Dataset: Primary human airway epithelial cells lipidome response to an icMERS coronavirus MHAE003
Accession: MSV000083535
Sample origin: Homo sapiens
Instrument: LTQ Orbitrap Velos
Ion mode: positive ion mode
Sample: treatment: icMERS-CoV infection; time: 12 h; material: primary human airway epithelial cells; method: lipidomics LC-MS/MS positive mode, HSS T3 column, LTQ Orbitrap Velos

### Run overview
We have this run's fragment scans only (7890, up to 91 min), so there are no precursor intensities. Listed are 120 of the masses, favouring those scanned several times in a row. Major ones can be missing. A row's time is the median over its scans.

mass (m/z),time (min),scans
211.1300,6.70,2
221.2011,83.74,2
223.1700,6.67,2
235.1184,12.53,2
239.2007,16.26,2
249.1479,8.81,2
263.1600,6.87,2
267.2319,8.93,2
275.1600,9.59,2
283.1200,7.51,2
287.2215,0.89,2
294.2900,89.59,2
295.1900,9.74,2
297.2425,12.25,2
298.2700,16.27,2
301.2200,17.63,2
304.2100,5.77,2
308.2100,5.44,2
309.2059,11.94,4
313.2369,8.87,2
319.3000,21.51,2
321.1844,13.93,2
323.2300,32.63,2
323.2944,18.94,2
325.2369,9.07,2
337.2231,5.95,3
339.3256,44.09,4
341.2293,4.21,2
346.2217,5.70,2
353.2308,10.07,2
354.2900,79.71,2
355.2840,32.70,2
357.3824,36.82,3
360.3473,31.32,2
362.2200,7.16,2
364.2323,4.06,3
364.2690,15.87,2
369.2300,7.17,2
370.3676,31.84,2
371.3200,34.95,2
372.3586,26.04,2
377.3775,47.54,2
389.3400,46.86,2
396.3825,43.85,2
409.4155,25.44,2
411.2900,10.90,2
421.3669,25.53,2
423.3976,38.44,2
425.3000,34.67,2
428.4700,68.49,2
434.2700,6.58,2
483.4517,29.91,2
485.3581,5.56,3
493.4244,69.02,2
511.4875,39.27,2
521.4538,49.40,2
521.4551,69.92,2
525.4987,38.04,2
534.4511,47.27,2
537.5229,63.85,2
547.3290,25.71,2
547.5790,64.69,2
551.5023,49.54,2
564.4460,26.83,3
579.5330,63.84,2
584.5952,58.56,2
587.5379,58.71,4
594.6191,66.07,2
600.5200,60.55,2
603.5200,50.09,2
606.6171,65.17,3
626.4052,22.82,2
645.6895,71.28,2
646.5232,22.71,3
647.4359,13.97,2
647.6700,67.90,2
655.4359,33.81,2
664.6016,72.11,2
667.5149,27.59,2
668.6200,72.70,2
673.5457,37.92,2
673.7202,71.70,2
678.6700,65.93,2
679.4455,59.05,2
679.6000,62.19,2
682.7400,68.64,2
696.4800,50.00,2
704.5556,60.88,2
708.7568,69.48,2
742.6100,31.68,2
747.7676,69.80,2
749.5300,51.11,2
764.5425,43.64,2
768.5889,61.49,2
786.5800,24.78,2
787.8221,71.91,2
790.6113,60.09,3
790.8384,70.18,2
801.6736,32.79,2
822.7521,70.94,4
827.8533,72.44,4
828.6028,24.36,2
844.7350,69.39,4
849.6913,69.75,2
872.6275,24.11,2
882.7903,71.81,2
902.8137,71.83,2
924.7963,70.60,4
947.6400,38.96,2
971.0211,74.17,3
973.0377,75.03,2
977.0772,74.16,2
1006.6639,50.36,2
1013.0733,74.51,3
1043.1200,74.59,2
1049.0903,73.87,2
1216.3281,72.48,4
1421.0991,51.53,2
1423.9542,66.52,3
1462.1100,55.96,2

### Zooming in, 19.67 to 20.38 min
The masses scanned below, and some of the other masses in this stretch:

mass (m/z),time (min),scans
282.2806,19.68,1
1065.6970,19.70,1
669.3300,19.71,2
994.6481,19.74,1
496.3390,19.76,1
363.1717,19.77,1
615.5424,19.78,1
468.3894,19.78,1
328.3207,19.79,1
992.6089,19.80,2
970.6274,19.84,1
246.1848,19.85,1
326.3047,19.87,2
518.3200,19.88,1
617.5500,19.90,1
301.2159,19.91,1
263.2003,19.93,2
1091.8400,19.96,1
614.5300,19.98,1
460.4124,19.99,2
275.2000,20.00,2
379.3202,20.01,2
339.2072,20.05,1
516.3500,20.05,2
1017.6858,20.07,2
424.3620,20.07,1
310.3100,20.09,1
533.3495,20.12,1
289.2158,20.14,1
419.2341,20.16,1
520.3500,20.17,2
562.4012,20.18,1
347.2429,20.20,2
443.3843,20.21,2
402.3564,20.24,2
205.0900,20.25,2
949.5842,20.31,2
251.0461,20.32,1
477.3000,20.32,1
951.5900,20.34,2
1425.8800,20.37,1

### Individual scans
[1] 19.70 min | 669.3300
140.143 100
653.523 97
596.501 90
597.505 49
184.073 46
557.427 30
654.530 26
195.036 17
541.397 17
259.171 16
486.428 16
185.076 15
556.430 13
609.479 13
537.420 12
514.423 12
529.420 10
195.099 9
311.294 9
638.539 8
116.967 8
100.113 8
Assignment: By mass alone: 140.143 C9H18N+, 100.113 C6H14N+. No confident formula. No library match.

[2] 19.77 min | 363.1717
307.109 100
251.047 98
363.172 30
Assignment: C20H28O4P+; most likely C20H27O4P as [M+H]+. No structure assigned. Estimated probability 0.72.
Assigned peaks:
- 363.172 precursor
- 307.109 C16H20O4P+ loss of C4H8
- 251.047 C12H12O4P+ loss of C8H16
Ranked candidates for C20H27O4P [M+H]+:
- 0.28 bis(4-tert-butylphenyl) hydrogen phosphate, CC(C)(C)c1ccc(OP(=O)(O)Oc2ccc(C(C)(C)C)cc2)cc1
- 0.08 bis(2-tert-butylphenyl) hydrogen phosphate, CC(C)(C)c1ccccc1OP(=O)(O)Oc1ccccc1C(C)(C)C
- 0.64 other

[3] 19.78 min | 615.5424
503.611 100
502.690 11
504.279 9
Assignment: Reads as inorganic or metal-containing ion. This scan alone may not settle the call. Estimated probability 0.78.

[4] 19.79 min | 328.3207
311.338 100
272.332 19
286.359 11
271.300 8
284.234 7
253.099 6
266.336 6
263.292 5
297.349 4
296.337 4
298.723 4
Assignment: Composition C20H42NO2+; not identified further. Much of the strong signal is not assigned to this ion.

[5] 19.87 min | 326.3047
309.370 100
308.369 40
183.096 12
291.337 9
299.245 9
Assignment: Composition C20H40NO2+; not identified further. Much of the strong signal is not assigned to this ion.

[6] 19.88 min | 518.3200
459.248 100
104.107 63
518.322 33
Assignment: Likely the lipid LPC 16:0 (C24H50NO7P, [M+Na]+). Estimated probability 0.73.
Assigned peaks:
- 518.322 precursor
- 459.248 C21H41NaO7P+ loss of C3H9N
- 104.107 C5H14NO+

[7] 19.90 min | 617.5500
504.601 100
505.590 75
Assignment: Reads as inorganic or metal-containing ion. This scan alone may not settle the call. Estimated probability 0.78.

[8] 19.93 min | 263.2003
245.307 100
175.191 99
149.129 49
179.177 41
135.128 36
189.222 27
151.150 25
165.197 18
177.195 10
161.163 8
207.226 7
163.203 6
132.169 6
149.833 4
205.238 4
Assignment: Composition C17H27O2+; not identified further. This scan alone may not settle the call. Much of the strong signal is not assigned to this ion.

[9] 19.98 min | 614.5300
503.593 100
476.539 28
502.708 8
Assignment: Reads as inorganic or metal-containing ion. Estimated probability 0.65.

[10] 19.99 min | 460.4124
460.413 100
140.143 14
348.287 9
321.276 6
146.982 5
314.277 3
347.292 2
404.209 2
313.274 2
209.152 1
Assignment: Ion formula probably C30H54NO2+. This scan alone may not settle the call.

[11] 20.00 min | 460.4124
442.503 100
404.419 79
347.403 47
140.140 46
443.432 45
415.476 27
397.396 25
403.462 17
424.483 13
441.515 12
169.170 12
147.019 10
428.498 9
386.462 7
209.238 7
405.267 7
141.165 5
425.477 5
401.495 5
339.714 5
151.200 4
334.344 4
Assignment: Ion formula probably C30H54NO2+. This scan alone may not settle the call. Much of the strong signal is not assigned to this ion.

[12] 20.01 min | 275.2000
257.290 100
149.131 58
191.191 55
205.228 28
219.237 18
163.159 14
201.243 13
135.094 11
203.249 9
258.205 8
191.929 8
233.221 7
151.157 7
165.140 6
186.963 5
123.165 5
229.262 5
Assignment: Composition C18H27O2+; not identified further. This scan alone may not settle the call. Much of the strong signal is not assigned to this ion.

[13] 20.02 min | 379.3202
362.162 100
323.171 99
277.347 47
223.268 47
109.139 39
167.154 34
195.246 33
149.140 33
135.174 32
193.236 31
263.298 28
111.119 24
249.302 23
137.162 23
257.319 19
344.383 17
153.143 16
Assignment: Ion formula probably C24H43O3+. This scan alone may not settle the call. Much of the strong signal is not assigned to this ion.

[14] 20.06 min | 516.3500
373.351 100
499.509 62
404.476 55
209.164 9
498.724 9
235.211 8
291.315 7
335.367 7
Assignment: Composition C27H50NO8+; not identified further. This scan alone may not settle the call. Much of the strong signal is not assigned to this ion.

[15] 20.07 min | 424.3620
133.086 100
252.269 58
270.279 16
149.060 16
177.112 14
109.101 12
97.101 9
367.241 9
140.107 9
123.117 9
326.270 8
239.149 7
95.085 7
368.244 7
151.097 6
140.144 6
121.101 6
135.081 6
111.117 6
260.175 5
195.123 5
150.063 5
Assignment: Tentatively Laureth-5, CCCCCCCCCCCCOCCOCCOCCOCCOCCO or a related isomer (C22H46O6, [M+NH4]+). Estimated probability 0.70. Class: Organooxygen compounds.
Assigned peaks:
- 326.270 C19H36NO3+
- 239.149 C10H23O6+ loss of C12H27N
- 195.123 C8H19O5+
- 151.097 C6H15O4+
- 135.081 C9H11O+
- 123.117 C9H15+
- 121.101 C9H13+
- 111.117 C8H15+
- 109.101 C8H13+
- 97.101 C7H13+
- 95.085 C7H11+

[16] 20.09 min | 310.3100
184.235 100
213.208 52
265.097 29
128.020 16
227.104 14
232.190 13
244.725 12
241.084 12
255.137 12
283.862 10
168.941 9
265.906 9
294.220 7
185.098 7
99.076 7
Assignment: Ion formula probably C20H40NO+. This scan alone may not settle the call. Much of the strong signal is not assigned to this ion.

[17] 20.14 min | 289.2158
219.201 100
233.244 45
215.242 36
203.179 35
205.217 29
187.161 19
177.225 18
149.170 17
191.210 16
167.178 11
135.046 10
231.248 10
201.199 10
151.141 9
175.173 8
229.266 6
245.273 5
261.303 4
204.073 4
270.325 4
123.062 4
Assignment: Composition C19H29O2+; not identified further. This scan alone may not settle the call. Much of the strong signal is not assigned to this ion.

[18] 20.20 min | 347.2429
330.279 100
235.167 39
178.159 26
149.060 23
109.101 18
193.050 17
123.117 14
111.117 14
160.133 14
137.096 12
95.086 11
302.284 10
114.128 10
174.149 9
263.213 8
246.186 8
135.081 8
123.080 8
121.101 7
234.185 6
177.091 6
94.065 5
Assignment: By mass alone: 160.133 C8H18NO2+, 137.096 C9H13O+, 135.081 C9H11O+, 123.117 C9H15+, 123.080 C8H11O+, 121.101 C9H13+, 114.128 C7H16N+, 111.117 C8H15+, 109.101 C8H13+, 95.086 C7H11+, 94.065 C6H8N+. No confident formula. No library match.

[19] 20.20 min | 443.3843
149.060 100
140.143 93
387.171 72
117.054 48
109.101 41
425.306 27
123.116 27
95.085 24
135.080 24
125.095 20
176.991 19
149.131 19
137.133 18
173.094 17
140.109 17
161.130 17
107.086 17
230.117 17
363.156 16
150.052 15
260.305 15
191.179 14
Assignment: By mass alone: 140.143 C9H18N+, 137.133 C10H17+, 123.116 C9H15+, 117.054 C5H9O3+, 109.101 C8H13+, 107.086 C8H11+, 95.085 C7H11+. No confident formula. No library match.

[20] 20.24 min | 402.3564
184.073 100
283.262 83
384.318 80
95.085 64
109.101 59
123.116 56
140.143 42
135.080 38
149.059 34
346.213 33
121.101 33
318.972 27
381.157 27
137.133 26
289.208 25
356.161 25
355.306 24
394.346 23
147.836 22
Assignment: By mass alone: 140.143 C9H18N+, 135.080 C9H11O+, 123.116 C9H15+, 121.101 C9H13+, 109.101 C8H13+, 95.085 C7H11+. No confident formula. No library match.

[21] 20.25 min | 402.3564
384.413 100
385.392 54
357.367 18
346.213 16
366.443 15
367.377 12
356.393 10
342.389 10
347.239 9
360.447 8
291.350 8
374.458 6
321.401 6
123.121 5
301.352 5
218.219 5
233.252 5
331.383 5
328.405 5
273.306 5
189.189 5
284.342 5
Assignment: Ion formula probably C23H48NO4+. This scan alone may not settle the call. Much of the strong signal is not assigned to this ion.

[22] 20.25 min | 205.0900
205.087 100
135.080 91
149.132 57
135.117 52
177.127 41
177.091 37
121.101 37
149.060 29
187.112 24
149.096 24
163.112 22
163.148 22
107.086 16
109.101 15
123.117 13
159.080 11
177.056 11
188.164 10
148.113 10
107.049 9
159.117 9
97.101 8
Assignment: By mass alone: 123.117 C9H15+, 109.101 C8H13+, 97.101 C7H13+. No confident formula. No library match.

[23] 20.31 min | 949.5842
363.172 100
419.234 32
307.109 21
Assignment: Ion formula probably C56H87O8P2+. Estimated probability 0.76.
Assigned peaks:
- 307.109 C16H20O4P+

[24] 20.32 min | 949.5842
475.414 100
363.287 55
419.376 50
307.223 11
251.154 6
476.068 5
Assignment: Ion formula probably C56H87O8P2+. This scan alone may not settle the call.

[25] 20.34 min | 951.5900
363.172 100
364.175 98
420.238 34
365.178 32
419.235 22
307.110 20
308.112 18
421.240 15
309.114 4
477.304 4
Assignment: Ion formula probably C56H87O8P2+. What was isolated is the M+2 isotope of that ion. Estimated probability 0.63.

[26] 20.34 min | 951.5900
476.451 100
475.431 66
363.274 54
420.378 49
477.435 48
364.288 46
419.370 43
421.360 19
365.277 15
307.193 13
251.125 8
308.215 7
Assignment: Ion formula probably C56H87O8P2+. What was isolated is the M+2 isotope of that ion. Estimated probability 0.62.

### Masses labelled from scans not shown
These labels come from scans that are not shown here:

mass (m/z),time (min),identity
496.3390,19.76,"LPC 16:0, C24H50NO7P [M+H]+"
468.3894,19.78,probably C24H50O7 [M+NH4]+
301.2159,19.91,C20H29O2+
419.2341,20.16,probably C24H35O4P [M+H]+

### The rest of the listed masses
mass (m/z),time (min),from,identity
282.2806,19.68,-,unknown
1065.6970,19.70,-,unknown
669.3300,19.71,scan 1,unknown
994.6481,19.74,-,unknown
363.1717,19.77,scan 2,probably C20H27O4P [M+H]+
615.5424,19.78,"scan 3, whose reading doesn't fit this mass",unknown
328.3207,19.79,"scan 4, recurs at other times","probably C20H42NO2+ (the spectrum may be mixed) (perhaps background, or a peak's tail)"
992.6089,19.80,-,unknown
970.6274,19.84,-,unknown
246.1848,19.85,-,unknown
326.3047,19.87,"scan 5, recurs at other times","probably C20H40NO2+ (the spectrum may be mixed) (perhaps background, or a peak's tail)"
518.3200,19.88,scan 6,"likely LPC 16:0, C24H50NO7P [M+Na]+"
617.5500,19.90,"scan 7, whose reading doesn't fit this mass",unknown
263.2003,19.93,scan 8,probably C17H27O2+ (the spectrum may be mixed)
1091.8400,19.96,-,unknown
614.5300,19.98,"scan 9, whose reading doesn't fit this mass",unknown
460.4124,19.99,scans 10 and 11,tentatively C30H54NO2+
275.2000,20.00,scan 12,probably C18H27O2+ (the spectrum may be mixed)
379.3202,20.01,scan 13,tentatively C24H43O3+ (the spectrum may be mixed)
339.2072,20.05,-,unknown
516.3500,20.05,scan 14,probably C27H50NO8+ (the spectrum may be mixed)
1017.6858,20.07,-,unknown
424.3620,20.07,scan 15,"tentatively Laureth-5 or an isomer, C22H46O6 [M+NH4]+, usually a lab contaminant"
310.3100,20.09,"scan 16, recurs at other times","tentatively C20H40NO+ (the spectrum may be mixed) (perhaps background, or a peak's tail)"
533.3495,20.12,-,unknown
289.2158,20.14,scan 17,probably C19H29O2+ (the spectrum may be mixed)
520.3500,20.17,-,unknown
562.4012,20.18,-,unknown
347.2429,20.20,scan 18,unknown
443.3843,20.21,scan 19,unknown
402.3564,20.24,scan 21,tentatively C23H48NO4+ (the spectrum may be mixed)
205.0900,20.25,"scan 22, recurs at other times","unknown (perhaps background, or a peak's tail)"
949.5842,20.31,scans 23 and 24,tentatively C56H87O8P2+
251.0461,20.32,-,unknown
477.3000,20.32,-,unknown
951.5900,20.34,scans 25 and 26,perhaps an isotope peak of C56H87O8P2+
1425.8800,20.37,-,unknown